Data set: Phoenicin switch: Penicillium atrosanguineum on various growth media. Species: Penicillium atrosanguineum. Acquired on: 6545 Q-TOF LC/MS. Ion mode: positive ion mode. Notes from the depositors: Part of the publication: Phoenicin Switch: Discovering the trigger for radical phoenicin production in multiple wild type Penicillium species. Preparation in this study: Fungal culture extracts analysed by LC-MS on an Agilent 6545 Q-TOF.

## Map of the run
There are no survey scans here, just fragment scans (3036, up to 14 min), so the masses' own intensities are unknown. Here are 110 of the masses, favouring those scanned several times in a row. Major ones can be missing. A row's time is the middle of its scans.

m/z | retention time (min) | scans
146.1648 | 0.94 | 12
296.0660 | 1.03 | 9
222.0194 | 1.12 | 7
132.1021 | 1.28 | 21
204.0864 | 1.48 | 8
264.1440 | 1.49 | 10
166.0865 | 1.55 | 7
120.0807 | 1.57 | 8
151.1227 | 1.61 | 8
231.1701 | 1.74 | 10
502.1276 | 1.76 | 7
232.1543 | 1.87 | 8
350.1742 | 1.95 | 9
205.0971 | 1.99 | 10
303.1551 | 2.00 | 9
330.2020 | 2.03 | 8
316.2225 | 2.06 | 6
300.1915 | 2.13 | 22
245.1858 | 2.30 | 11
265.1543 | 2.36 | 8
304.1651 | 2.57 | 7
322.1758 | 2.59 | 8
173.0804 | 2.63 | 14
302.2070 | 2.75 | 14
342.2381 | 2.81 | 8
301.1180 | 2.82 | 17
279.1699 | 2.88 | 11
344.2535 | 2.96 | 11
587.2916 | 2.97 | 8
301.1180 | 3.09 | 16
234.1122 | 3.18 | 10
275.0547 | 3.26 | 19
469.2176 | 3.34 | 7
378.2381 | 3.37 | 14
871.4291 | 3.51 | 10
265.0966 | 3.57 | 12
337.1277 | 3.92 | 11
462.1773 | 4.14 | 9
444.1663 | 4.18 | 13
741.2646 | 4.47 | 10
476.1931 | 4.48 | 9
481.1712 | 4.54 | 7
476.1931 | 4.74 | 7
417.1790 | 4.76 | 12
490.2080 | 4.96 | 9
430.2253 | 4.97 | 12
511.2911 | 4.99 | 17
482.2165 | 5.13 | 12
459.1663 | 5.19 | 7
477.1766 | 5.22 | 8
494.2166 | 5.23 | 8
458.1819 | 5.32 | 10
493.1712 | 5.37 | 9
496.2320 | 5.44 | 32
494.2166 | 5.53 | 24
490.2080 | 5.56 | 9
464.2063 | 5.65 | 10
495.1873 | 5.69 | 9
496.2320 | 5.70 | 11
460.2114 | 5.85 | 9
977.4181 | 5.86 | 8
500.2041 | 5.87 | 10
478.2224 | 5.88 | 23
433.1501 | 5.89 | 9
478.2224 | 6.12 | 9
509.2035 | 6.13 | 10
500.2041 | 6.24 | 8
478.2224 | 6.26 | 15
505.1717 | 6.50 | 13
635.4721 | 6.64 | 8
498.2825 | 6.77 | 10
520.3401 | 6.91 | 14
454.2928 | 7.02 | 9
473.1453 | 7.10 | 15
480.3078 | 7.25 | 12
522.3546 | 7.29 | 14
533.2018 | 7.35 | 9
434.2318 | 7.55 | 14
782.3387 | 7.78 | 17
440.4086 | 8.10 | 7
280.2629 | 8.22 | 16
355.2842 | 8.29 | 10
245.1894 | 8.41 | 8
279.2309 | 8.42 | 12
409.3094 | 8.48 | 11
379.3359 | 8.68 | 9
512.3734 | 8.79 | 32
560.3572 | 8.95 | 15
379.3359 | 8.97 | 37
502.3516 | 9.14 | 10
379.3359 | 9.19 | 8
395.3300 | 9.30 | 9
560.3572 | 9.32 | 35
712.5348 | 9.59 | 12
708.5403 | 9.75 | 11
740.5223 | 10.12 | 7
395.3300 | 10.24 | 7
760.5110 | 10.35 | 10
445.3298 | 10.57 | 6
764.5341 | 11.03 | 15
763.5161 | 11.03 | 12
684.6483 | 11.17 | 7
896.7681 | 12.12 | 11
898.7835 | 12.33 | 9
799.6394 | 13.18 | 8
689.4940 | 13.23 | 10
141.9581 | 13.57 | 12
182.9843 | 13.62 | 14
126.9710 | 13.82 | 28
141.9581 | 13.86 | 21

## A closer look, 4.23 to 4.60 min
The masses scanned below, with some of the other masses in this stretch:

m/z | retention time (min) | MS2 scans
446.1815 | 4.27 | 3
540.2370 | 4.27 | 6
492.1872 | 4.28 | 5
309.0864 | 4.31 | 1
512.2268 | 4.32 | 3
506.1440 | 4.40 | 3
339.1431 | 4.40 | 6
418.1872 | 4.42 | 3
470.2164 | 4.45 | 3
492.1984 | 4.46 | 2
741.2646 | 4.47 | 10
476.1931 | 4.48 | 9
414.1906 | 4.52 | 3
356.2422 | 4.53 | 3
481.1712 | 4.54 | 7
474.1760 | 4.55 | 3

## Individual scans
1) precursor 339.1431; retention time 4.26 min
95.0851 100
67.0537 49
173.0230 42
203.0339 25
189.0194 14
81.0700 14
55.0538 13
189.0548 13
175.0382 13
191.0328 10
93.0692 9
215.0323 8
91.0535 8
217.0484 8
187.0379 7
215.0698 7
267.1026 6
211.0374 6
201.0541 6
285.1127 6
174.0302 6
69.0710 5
C17H23O7+; most likely C17H22O7 as [M+H]+. No structure assigned.
Peak formulas, by exact mass: 55.0538 C4H7+; 67.0537 C5H7+; 81.0700 C6H9+; 91.0535 C7H7+; 93.0692 C7H9+; 95.0851 C7H11+; 175.0382 C10H7O3+ (C7H16O4 lost); 189.0548 C11H9O3+ (C6H14O4 lost); 191.0328 C10H7O4+ (C7H16O3 lost); 267.1026 C17H15O3+; 285.1127 C17H17O4+ (3 H2O lost)

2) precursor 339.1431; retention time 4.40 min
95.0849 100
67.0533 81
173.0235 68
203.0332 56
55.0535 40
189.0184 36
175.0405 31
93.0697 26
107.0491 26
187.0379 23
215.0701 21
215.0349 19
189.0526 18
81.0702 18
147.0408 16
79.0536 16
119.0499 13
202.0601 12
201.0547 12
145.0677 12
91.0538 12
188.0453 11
C17H23O7+; most likely C17H22O7 as [M+H]+. No structure assigned. This scan alone may not settle the call.
Peak formulas, by exact mass: 55.0535 C4H7+; 67.0533 C5H7+; 79.0536 C6H7+; 81.0702 C6H9+; 91.0538 C7H7+; 93.0697 C7H9+; 95.0849 C7H11+; 107.0491 C7H7O+; 119.0499 C8H7O+

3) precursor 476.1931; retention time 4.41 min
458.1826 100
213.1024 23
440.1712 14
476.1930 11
C25H26N5O5+; most likely C25H25N5O5 as [M+H]+. No structure assigned. Likely class: Diazanaphthalenes.
Peak formulas, by exact mass: 213.1024 C13H13N2O+; 440.1712 C25H22N5O3+ (2 H2O lost); 458.1826 C25H24N5O4+ (H2O lost); 476.1930 precursor
Chance of each structure for C25H25N5O5 [M+H]+: CC1(C)NC2N(C1=O)c1ccccc1C2(O)CC1C(=O)NC(C)(O)c2nc3ccccc3c(=O)n21 (in silico), p=17%; none of these, p=83%

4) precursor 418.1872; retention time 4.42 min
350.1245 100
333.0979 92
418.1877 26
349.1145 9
C23H24N5O3+; most likely C23H23N5O3 as [M+H]+. No structure assigned. This scan alone may not settle the call.
Peak formulas, by exact mass: 333.0979 C18H13N4O3+ (C5H11N lost); 350.1245 C18H16N5O3+ (C5H8 lost); 418.1877 precursor

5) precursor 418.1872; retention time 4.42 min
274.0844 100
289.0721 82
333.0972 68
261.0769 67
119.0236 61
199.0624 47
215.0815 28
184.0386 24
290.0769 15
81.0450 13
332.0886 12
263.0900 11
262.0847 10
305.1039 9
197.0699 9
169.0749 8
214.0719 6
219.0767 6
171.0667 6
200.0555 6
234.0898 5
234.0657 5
C23H24N5O3+; most likely C23H23N5O3 as [M+H]+. No structure assigned.
Peak formulas, by exact mass: 81.0450 C4H5N2+; 169.0749 C11H9N2+; 171.0667 C9H7N4+; 184.0386 C11H6NO2+; 197.0699 C12H9N2O+; 199.0624 C12H9NO2+•; 200.0555 C9H6N5O+; 214.0719 C10H8N5O+; 215.0815 C12H11N2O2+; 219.0767 C11H11N2O3+ (C12H13N3 lost); 234.0657 C14H8N3O+ (C9H16N2O2 lost); 261.0769 C15H9N4O+ (C8H15NO2 lost); 274.0844 C16H10N4O+•; 289.0721 C16H9N4O2+ (C7H15NO lost); 305.1039 C17H13N4O2+ (C6H11NO lost); 332.0886 C18H12N4O3+•; 333.0972 C18H13N4O3+ (C5H11N lost)

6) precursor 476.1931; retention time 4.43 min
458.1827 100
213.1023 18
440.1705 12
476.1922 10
C25H26N5O5+; most likely C25H25N5O5 as [M+H]+. No structure assigned.
Peak formulas, by exact mass: 213.1023 C13H13N2O+; 440.1705 C25H22N5O3+ (2 H2O lost); 458.1827 C25H24N5O4+ (H2O lost); 476.1922 precursor
Chance of each structure for C25H25N5O5 [M+H]+: CC1(C)NC2N(C1=O)c1ccccc1C2(O)CC1C(=O)NC(C)(O)c2nc3ccccc3c(=O)n21 (in silico), p=17%; none of these, p=83%

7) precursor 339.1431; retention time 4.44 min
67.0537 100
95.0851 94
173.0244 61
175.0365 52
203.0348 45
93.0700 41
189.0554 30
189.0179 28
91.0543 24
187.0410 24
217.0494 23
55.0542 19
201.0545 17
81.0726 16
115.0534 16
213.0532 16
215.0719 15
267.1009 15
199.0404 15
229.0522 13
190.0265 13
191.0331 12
C17H23O7+; most likely C17H22O7 as [M+H]+. No structure assigned. This scan alone may not settle the call.
Peak formulas, by exact mass: 55.0542 C4H7+; 67.0537 C5H7+; 91.0543 C7H7+; 93.0700 C7H9+; 95.0851 C7H11+; 115.0534 C9H7+; 189.0554 C11H9O3+ (C6H14O4 lost); 190.0265 C10H6O4+•; 191.0331 C10H7O4+ (C7H16O3 lost); 267.1009 C17H15O3+

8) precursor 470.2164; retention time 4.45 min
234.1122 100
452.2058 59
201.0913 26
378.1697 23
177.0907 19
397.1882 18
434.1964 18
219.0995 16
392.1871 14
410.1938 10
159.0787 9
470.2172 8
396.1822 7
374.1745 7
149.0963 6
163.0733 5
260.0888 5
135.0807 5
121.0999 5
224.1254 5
C26H32NO7+; most likely C26H31NO7 as [M+H]+. No structure assigned.
Peak formulas, by exact mass: 135.0807 C9H11O+; 149.0963 C10H13O+; 177.0907 C11H13O2+; 201.0913 C13H13O2+; 234.1122 C13H16NO3+; 374.1745 C24H24NO3+; 378.1697 C23H24NO4+ (C3H8O3 lost); 392.1871 C24H26NO4+ (C2H6O3 lost); 397.1882 C23H27NO5+•; 410.1938 C24H28NO5+ (C2H4O2 lost); 434.1964 C26H28NO5+ (2 H2O lost); 452.2058 C26H30NO6+ (H2O lost); 470.2172 precursor
Chance of each structure for C26H31NO7 [M+H]+: COc1c(O)c(O)c(CO)c(C2CC(O)CC(CCc3ccc(O)cc3)O2)c1CC1=CN=CC1, p=7%; CCOc1cccc(OCC)c1C1=NOC2(C1)C(=O)OC1C2CCC(C)C2(O)C=CC(=O)C12C, p=4%; none of these, p=89%

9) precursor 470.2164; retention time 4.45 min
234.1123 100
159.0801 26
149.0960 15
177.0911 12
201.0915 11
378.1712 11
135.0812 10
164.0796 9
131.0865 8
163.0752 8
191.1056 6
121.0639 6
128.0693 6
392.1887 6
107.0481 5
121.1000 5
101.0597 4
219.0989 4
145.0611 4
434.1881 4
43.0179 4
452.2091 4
Best ion formula, uncertain: C26H32NO7+.
Peak formulas, by exact mass: 43.0179 C2H3O+; 101.0597 C5H9O2+; 107.0481 C7H7O+; 121.0639 C8H9O+; 135.0812 C9H11O+; 149.0960 C10H13O+; 159.0801 C11H11O+; 163.0752 C10H11O2+; 177.0911 C11H13O2+; 191.1056 C12H15O2+; 201.0915 C13H13O2+; 234.1123 C13H16NO3+; 378.1712 C23H24NO4+ (C3H8O3 lost)

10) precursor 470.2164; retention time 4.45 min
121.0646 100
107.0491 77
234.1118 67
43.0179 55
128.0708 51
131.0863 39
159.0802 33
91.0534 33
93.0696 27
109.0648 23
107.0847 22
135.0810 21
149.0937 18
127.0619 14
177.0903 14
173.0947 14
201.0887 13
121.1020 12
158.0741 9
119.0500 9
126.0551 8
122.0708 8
Best ion formula, uncertain: C26H32NO7+.
Peak formulas, by exact mass: 43.0179 C2H3O+; 91.0534 C7H7+; 93.0696 C7H9+; 107.0491 C7H7O+; 107.0847 C8H11+; 109.0648 C7H9O+; 119.0500 C8H7O+; 121.0646 C8H9O+; 121.1020 C9H13+; 131.0863 C10H11+; 135.0810 C9H11O+; 159.0802 C11H11O+; 177.0903 C11H13O2+; 234.1118 C13H16NO3+

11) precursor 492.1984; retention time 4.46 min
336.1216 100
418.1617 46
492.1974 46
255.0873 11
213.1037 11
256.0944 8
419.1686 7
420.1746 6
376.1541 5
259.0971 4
Comes out with scan 8, and the two masses fit one molecule, C26H31NO7, as [M+H]+ there and [M+Na]+ here. So this ion is probably C26H31NNaO7+.
Peak formulas, by exact mass: 255.0873 C12H15O6+; 256.0944 C13H15NNaO3+; 259.0971 C15H15O4+; 376.1541 C23H22NO4+; 418.1617 C23H25NNaO5+ (C3H6O2 lost); 492.1974 precursor

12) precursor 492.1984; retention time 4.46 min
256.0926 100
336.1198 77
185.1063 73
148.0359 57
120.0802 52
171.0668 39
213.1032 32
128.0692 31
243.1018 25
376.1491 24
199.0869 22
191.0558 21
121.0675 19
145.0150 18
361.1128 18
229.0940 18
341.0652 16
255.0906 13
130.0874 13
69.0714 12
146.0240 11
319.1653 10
Comes out with scan 8, and the two masses fit one molecule, C26H31NO7, as [M+H]+ there and [M+Na]+ here. That would make the ion C26H31NNaO7+.
Peak formulas, by exact mass: 120.0802 C8H10N+; 148.0359 C6H7NNaO2+; 171.0668 C11H9NO+•; 191.0558 C7H11O6+; 229.0940 C10H15NO5+•; 243.1018 C15H15O3+; 319.1653 C20H24NaO2+ (C6H7NO5 lost); 336.1198 C18H19NNaO4+ (C8H12O3 lost); 341.0652 C18H13O7+ (C8H18NNa lost); 361.1128 C16H20NNaO7+•; 376.1491 C18H25NaO7+•

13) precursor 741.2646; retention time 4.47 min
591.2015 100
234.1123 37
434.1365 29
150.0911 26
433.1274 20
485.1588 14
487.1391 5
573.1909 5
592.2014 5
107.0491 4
Ranked ion formulas (unconfirmed): C40H41N2O12+ 0.20. Low-mass fragments fit 150.0911 C9H12NO+.

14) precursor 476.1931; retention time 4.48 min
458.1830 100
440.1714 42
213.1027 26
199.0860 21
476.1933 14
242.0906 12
C25H26N5O5+; most likely C25H25N5O5 as [M+H]+. No structure assigned.
Peak formulas, by exact mass: 199.0860 C12H11N2O+; 213.1027 C13H13N2O+; 242.0906 C10H14N2O5+•; 440.1714 C25H22N5O3+ (2 H2O lost); 458.1830 C25H24N5O4+ (H2O lost); 476.1933 precursor
Chance of each structure for C25H25N5O5 [M+H]+: CC1(C)NC2N(C1=O)c1ccccc1C2(O)CC1C(=O)NC(C)(O)c2nc3ccccc3c(=O)n21 (in silico), p=17%; none of these, p=83%

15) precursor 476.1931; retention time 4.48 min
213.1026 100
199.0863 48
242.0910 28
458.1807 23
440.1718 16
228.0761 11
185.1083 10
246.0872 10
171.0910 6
C25H26N5O5+; most likely C25H25N5O5 as [M+H]+. No structure assigned.
Peak formulas, by exact mass: 171.0910 C11H11N2+; 199.0863 C12H11N2O+; 213.1026 C13H13N2O+; 228.0761 C12H10N3O2+; 242.0910 C13H12N3O2+; 246.0872 C12H12N3O3+; 440.1718 C25H22N5O3+ (2 H2O lost); 458.1807 C25H24N5O4+ (H2O lost)

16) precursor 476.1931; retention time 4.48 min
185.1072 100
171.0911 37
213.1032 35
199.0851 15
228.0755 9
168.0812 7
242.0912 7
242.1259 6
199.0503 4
Best ion formula, uncertain: C25H26N5O5+.
Peak formulas, by exact mass: 168.0812 C12H10N+; 171.0911 C11H11N2+; 185.1072 C12H13N2+; 199.0503 C11H7N2O2+; 199.0851 C10H9N5+•; 228.0755 C12H10N3O2+; 242.0912 C13H12N3O2+

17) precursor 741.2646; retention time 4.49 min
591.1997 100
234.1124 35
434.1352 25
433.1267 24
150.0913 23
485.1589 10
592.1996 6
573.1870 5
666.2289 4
Ranked ion formulas (unconfirmed): C40H41N2O12+ 0.11. Low-mass fragments fit 150.0913 C9H12NO+.

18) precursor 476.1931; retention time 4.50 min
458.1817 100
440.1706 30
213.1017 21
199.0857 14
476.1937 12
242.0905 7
C25H26N5O5+; most likely C25H25N5O5 as [M+H]+. No structure assigned.
Peak formulas, by exact mass: 199.0857 C12H11N2O+; 213.1017 C13H13N2O+; 440.1706 C25H22N5O3+ (2 H2O lost); 458.1817 C25H24N5O4+ (H2O lost); 476.1937 precursor
Chance of each structure for C25H25N5O5 [M+H]+: CC1(C)NC2N(C1=O)c1ccccc1C2(O)CC1C(=O)NC(C)(O)c2nc3ccccc3c(=O)n21 (in silico), p=17%; none of these, p=83%

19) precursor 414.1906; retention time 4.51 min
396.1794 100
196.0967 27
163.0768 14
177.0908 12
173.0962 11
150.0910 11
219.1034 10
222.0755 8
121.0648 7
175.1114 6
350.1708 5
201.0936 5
C23H28NO6+; most likely C23H27NO6 as [M+H]+. No structure assigned.
Peak formulas, by exact mass: 121.0648 C8H9O+; 150.0910 C9H12NO+; 173.0962 C12H13O+; 175.1114 C12H15O+; 177.0908 C11H13O2+; 196.0967 C10H14NO3+; 222.0755 C11H12NO4+ (C12H16O2 lost); 396.1794 C23H26NO5+ (H2O lost)

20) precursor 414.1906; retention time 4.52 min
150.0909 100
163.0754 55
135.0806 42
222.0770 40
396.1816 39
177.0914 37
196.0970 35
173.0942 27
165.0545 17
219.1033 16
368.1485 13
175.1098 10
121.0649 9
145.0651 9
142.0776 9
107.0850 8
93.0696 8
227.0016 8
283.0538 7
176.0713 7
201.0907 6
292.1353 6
C23H28NO6+; most likely C23H27NO6 as [M+H]+. No structure assigned.
Peak formulas, by exact mass: 93.0696 C7H9+; 107.0850 C8H11+; 121.0649 C8H9O+; 135.0806 C9H11O+; 145.0651 C10H9O+; 150.0909 C9H12NO+; 163.0754 C10H11O2+; 165.0545 C9H9O3+; 176.0713 C10H10NO2+; 177.0914 C11H13O2+; 196.0970 C10H14NO3+; 201.0907 C13H13O2+; 219.1033 C16H13N+•; 368.1485 C21H22NO5+ (C2H6O lost); 396.1816 C23H26NO5+ (H2O lost)

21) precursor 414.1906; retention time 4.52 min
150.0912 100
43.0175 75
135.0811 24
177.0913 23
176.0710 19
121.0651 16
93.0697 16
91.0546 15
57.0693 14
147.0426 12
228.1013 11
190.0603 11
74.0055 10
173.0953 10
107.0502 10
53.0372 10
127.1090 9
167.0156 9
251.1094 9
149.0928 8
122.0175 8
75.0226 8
Best ion formula, uncertain: C23H28NO6+.
Peak formulas, by exact mass: 43.0175 C2H3O+; 57.0693 C4H9+; 91.0546 C7H7+; 93.0697 C7H9+; 121.0651 C8H9O+; 135.0811 C9H11O+; 150.0912 C9H12NO+; 173.0953 C12H13O+; 176.0710 C10H10NO2+; 177.0913 C11H13O2+; 228.1013 C14H14NO2+ (C9H14O4 lost)

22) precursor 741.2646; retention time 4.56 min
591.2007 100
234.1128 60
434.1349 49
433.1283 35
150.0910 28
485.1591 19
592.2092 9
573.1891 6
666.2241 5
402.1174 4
Ranked ion formulas (unconfirmed): C40H41N2O12+ 0.21. Low-mass fragments fit 150.0910 C9H12NO+.

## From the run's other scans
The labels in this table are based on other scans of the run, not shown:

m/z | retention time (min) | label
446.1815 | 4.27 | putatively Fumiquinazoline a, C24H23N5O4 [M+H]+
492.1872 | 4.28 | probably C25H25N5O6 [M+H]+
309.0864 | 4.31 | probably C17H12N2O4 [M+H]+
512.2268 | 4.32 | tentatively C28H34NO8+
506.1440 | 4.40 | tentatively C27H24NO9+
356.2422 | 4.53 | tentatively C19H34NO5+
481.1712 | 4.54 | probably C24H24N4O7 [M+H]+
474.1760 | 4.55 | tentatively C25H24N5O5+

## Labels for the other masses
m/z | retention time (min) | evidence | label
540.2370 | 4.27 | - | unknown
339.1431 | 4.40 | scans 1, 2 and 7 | probably C17H22O7 [M+H]+
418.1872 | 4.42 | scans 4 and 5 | probably C23H23N5O3 [M+H]+
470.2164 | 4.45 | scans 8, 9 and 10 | probably C26H31NO7 [M+H]+
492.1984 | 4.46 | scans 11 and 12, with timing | probably [M+Na]+ of the molecule that gives 470.2164 (C26H31NO7)
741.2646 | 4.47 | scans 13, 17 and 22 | unknown
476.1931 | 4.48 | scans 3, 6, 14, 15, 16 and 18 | probably C25H25N5O5 [M+H]+
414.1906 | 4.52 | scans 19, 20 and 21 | probably C23H27NO6 [M+H]+

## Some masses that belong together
- At 4.45 min, 2 masses probably come from one molecule, C26H31NO7: 470.2164 [M+H]+ and 492.1984 [M+Na]+.